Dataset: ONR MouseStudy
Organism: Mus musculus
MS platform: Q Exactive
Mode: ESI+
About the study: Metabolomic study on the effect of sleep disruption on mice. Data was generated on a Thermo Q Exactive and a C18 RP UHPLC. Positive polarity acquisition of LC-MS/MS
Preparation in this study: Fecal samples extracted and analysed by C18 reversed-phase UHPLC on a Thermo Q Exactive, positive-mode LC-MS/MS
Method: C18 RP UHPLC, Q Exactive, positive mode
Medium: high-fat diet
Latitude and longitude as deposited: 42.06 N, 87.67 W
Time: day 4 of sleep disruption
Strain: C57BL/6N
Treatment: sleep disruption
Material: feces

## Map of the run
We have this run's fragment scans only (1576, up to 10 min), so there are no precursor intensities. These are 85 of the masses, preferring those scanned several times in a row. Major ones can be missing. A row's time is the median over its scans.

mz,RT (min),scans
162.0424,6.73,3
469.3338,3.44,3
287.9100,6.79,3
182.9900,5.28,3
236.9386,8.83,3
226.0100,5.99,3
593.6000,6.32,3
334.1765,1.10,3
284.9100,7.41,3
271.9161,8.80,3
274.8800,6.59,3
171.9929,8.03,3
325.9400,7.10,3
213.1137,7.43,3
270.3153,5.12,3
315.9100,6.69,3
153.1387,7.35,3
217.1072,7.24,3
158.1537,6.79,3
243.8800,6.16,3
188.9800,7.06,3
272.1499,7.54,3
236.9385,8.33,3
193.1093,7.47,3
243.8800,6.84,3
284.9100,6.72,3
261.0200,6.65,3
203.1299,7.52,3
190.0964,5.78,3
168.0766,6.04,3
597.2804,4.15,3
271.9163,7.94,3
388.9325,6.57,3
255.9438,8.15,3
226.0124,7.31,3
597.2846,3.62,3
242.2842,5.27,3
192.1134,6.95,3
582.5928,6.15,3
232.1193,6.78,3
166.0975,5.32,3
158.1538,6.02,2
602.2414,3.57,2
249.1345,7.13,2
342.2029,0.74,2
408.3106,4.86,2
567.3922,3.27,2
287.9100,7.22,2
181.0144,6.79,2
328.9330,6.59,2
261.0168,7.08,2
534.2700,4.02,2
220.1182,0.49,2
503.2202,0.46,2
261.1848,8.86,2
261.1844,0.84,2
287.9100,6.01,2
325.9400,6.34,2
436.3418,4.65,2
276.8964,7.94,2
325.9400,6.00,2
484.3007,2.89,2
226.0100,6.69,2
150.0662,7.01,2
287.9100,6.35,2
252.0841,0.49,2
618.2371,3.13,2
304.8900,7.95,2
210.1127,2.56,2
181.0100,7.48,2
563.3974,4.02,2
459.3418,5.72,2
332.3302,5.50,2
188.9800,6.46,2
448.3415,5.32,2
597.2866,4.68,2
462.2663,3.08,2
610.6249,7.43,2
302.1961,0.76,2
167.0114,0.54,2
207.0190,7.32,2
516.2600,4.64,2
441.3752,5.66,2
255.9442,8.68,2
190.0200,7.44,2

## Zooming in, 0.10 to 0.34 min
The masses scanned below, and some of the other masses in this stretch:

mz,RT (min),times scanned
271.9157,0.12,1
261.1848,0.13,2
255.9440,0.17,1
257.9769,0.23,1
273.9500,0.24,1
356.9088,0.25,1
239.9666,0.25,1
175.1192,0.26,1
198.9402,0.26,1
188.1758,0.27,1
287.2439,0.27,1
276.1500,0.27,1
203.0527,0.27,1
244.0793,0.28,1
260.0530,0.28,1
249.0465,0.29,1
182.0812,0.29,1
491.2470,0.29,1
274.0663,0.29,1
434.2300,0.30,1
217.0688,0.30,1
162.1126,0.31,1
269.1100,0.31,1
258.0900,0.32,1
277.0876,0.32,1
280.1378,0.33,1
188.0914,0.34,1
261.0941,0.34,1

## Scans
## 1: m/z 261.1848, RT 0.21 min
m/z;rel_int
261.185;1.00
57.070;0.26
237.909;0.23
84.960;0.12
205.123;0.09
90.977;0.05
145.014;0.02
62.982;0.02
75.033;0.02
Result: Best ion formula, uncertain: C17H25O2+. This scan alone may not settle the call.

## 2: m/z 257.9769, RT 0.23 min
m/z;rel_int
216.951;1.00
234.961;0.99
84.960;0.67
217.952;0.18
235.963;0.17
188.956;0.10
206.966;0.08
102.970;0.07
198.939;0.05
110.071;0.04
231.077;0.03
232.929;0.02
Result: Reads as inorganic or metal-containing ion.

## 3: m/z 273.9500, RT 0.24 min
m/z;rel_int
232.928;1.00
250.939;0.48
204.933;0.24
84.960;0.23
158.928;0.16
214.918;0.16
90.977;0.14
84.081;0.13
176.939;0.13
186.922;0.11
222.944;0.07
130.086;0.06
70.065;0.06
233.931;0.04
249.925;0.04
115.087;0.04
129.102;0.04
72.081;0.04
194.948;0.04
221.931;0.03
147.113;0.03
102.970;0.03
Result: Reads as inorganic or metal-containing ion.

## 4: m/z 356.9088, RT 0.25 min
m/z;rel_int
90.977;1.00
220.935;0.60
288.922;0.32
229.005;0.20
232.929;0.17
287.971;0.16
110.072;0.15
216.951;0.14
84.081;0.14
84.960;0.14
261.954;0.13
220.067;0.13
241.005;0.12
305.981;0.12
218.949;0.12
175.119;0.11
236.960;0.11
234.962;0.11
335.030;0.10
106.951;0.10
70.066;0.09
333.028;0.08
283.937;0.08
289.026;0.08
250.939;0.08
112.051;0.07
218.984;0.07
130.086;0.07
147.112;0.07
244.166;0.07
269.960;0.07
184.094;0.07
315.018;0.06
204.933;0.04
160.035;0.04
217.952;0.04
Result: By mass alone: 147.112 C6H15N2O2+, 130.086 C6H12NO2+, 84.081 C5H10N+, 70.066 C4H8N+.

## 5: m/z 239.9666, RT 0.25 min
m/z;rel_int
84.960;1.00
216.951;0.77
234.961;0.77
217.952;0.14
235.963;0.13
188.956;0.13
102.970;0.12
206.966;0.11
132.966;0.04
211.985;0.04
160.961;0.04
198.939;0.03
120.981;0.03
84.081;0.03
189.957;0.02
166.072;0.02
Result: Reads as inorganic or metal-containing ion.

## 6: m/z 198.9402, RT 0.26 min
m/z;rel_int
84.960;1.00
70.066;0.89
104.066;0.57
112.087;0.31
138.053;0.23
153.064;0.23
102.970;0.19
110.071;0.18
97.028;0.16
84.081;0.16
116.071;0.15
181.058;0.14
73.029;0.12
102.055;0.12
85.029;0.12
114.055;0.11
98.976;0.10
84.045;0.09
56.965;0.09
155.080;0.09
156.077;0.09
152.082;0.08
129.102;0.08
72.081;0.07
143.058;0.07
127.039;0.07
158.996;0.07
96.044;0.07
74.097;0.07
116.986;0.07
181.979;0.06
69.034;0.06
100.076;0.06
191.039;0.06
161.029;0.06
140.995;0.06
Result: Probably not a sample metabolite as such: calcium adduct ion, CaCH3O9+.

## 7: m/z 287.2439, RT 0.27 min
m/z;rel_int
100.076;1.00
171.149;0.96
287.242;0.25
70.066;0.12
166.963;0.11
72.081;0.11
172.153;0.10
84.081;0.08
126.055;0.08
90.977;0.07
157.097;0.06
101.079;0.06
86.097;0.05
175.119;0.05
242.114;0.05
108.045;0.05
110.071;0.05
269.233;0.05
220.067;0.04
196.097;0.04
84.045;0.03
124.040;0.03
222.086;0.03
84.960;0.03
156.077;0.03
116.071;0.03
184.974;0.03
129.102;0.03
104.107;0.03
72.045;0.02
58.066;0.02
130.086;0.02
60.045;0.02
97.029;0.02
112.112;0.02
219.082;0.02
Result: Likely N1,N12-Diacetylspermine, CC(=O)NCCCNCCCCNCCCNC(C)=O (C14H30N4O2, [M+H]+).
Assigned peaks:
70.066 C4H8N+
72.081 C4H10N+
84.081 C5H10N+
86.097 C5H12N+
100.076 C5H10NO+ (piece *CCCNC(C)=O)
108.045 C6H6NO+
110.071 C5H8N3+
126.055 C6H8NO2+
157.097 C7H13N2O2+
171.149 C9H19N2O+ (piece *CCCCNCCCNC(C)=O)
175.119 C6H15N4O2+
269.233 C14H29N4O+
287.242 C14H31N4O2+ precursor
Candidates for C14H30N4O2 [M+H]+, with the chance of each:
N1,N12-Diacetylspermine, CC(=O)NCCCNCCCCNCCCNC(C)=O 70%
none of these 30%

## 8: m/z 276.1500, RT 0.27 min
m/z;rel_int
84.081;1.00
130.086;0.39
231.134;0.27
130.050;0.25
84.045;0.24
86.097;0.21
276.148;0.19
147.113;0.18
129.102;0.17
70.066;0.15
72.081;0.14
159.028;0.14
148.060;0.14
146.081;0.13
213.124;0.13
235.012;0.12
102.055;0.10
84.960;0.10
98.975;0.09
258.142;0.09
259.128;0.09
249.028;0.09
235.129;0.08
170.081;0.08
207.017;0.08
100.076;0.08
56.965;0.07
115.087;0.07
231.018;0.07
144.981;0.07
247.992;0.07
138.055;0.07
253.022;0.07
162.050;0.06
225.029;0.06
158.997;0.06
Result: By mass alone: 147.113 C6H15N2O2+, 115.087 C5H11N2O+, 86.097 C5H12N+, 84.081 C5H10N+, 72.081 C4H10N+, 70.066 C4H8N+. Possible markers: 86.097 (leucine or isoleucine immonium), 84.081 (lysine or pipecolate immonium).

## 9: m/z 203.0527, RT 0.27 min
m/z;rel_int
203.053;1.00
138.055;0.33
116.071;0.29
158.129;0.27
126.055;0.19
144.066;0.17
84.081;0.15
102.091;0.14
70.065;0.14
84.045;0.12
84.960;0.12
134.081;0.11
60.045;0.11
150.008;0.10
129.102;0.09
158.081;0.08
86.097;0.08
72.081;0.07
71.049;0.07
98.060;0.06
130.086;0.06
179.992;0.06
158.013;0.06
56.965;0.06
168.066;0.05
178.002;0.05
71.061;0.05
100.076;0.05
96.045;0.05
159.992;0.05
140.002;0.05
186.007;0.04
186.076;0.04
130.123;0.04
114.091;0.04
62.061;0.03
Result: By mass alone: 98.060 C5H8NO+, 96.045 C5H6NO+, 84.045 C4H6NO+, 71.061 C3H7N2+, 71.049 C4H7O+, 60.045 C2H6NO+. Possible markers: 84.045 (glutamate or glutamine fragment).

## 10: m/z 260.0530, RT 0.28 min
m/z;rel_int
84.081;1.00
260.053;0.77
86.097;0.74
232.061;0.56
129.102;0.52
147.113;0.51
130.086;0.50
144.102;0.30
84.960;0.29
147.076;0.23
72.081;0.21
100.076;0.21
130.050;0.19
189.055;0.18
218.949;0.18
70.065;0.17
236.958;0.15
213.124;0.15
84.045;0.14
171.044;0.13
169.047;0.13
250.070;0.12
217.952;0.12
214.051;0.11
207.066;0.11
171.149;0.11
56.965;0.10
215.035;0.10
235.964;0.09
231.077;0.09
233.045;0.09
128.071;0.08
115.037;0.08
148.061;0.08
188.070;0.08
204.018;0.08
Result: Best ion formula, uncertain: C8H15KNO6+. Another ion of the same compound would help confirm this.

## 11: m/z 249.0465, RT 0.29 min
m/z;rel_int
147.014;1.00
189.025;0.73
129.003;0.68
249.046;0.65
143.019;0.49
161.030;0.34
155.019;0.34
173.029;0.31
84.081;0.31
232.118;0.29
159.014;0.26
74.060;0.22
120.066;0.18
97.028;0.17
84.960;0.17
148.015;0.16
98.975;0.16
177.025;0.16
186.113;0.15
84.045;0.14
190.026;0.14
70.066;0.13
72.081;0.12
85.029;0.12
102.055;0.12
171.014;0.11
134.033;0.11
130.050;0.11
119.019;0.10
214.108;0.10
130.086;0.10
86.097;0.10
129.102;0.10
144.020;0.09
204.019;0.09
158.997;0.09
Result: Losses from the precursor: C2H4O2 to 189.025. By mass alone: 102.055 C4H8NO2+, 85.029 C4H5O2+, 84.045 C4H6NO+.

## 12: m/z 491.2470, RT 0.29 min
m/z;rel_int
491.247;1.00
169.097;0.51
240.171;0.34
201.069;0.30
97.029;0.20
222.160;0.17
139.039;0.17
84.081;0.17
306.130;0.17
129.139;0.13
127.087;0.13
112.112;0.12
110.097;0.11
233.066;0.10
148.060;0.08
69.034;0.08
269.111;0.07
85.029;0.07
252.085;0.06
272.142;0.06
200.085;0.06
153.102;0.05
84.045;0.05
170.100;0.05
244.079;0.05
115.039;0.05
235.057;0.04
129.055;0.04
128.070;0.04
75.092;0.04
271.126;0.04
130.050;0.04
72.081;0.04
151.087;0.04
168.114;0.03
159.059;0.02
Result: By mass alone: 139.039 C7H7O3+, 130.050 C5H8NO3+, 129.139 C7H17N2+, 127.087 C6H11N2O+, 115.039 C5H7O3+, 112.112 C7H14N+, 110.097 C7H12N+, 97.029 C5H5O2+, 85.029 C4H5O2+, 84.081 C5H10N+, 84.045 C4H6NO+, 75.092 C3H11N2+, 72.081 C4H10N+, 69.034 C4H5O+. Possible markers: 84.081 (lysine or pipecolate immonium).

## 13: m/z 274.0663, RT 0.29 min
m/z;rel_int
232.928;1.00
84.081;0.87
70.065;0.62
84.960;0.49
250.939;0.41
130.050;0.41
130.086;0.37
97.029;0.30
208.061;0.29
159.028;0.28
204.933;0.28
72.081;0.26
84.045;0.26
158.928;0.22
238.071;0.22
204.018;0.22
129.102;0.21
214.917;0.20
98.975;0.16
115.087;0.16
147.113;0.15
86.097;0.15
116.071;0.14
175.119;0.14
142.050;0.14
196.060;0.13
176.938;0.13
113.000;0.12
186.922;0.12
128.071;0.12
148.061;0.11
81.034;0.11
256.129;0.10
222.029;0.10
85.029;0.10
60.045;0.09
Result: By mass alone: 142.050 C6H8NO3+, 130.050 C5H8NO3+, 116.071 C5H10NO2+, 115.087 C5H11N2O+, 85.029 C4H5O2+, 84.045 C4H6NO+, 81.034 C5H5O+, 72.081 C4H10N+, 70.065 C4H8N+, 60.045 C2H6NO+. Possible markers: 84.045 (glutamate or glutamine fragment), 70.065 (proline immonium).

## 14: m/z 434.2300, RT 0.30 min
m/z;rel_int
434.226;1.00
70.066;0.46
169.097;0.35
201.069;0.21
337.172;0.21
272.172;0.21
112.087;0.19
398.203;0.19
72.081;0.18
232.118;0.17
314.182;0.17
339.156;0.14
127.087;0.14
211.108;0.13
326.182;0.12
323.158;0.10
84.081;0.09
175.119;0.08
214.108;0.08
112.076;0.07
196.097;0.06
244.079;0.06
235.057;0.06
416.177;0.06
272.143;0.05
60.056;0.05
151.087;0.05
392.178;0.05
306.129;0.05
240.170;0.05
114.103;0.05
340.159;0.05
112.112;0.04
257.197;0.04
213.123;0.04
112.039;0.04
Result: By mass alone: 169.097 C8H13N2O2+, 151.087 C8H11N2O+, 112.112 C7H14N+, 112.087 C5H10N3+, 112.039 C5H6NO2+, 84.081 C5H10N+, 72.081 C4H10N+, 70.066 C4H8N+. Possible markers: 84.081 (lysine or pipecolate immonium), 70.066 (proline immonium).

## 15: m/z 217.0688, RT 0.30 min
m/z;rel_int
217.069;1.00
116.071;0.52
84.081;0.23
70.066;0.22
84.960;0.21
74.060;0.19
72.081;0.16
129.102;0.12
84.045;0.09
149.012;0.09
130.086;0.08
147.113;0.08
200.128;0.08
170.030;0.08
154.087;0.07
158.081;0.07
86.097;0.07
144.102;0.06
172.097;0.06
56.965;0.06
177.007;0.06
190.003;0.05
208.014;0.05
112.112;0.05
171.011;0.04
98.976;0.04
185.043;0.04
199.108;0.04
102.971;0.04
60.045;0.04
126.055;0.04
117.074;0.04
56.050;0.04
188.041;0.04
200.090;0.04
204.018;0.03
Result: By mass alone: 126.055 C6H8NO2+, 84.045 C4H6NO+, 74.060 C3H8NO+, 70.066 C4H8N+, 60.045 C2H6NO+, 56.050 C3H6N+. Possible markers: 84.045 (glutamate or glutamine fragment), 70.066 (proline immonium).

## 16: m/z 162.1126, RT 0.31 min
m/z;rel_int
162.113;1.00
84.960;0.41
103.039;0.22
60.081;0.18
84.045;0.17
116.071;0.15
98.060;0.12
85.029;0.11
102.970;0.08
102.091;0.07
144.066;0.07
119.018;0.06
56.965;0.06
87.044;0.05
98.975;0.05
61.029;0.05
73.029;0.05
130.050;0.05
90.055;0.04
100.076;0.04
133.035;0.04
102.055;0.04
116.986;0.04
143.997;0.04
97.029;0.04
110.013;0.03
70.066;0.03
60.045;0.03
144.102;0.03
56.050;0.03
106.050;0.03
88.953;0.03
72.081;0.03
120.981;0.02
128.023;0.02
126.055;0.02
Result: Ion formula C7H16NO3+; adduct and structure open.
Assigned peaks:
56.050 C3H6N+
60.045 C2H6NO+
60.081 C3H10N+
61.029 C2H5O2+
70.066 C4H8N+
72.081 C4H10N+
73.029 C3H5O2+
84.045 C4H6NO+
85.029 C4H5O2+
87.044 C4H7O2+
90.055 C3H8NO2+
98.060 C5H8NO+
100.076 C5H10NO+
102.055 C4H8NO2+
102.091 C5H12NO+
103.039 C4H7O3+
106.050 C3H8NO3+
116.071 C5H10NO2+
144.102 C7H14NO2+
162.113 C7H16NO3+ precursor

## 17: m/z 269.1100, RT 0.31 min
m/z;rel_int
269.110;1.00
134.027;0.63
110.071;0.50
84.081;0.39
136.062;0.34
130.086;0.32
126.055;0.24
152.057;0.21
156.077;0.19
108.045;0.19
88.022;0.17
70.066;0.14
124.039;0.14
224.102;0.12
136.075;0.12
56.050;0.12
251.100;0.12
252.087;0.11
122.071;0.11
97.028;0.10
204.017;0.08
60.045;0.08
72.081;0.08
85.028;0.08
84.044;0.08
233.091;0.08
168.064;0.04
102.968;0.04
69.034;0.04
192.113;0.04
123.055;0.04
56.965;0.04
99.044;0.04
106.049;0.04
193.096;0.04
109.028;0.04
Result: Likely formula C10H18N2O5 ([M+Na]+, ion C10H18N2NaO5+). Another ion of the same compound would help confirm this.
Assigned peaks:
56.050 C3H6N+
60.045 C2H6NO+
69.034 C4H5O+
70.066 C4H8N+
72.081 C4H10N+
84.044 C4H6NO+
84.081 C5H10N+
85.028 C4H5O2+
97.028 C5H5O2+
99.044 C5H7O2+
106.049 C3H8NO3+
108.045 C6H6NO+
109.028 C6H5O2+
123.055 C6H7N2O+
124.039 C6H6NO2+
126.055 C6H8NO2+
130.086 C6H12NO2+
136.075 C8H10NO+
168.064 C6H11NNaO3+
193.096 C10H13N2O2+
251.100 C10H16N2NaO4+
269.110 C10H18N2NaO5+ precursor

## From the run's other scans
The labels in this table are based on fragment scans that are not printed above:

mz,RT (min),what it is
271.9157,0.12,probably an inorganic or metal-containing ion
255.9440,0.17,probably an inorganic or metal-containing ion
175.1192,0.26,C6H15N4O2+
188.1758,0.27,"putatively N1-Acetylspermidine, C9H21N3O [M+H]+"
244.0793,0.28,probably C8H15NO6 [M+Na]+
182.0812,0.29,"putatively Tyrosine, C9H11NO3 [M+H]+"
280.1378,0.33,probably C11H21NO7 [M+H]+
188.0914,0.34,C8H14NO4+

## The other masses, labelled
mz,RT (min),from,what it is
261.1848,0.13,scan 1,tentatively C17H25O2+
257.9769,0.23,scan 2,probably an inorganic or metal-containing ion
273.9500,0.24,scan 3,probably an inorganic or metal-containing ion
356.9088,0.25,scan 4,unlabelled
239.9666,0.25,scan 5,probably an inorganic or metal-containing ion
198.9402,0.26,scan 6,probably a calcium adduct ion
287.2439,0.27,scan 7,"likely N1,N12-Diacetylspermine, C14H30N4O2 [M+H]+"
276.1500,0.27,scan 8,unlabelled
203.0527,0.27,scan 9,unlabelled
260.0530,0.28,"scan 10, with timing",probably [M+K]+ of the molecule that gives 244.0793 (C8H15NO6)
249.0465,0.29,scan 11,unlabelled
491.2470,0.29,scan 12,unlabelled
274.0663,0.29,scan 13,unlabelled
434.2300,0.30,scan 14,unlabelled
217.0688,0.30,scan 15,unlabelled
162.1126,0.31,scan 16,C7H16NO3+
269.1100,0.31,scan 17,probably C10H18N2O5 [M+Na]+
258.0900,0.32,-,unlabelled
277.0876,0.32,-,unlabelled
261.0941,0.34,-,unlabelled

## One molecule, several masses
- At 0.28 min, 2 masses probably come from one molecule, C8H15NO6: 244.0793 [M+Na]+ and 260.0530 [M+K]+.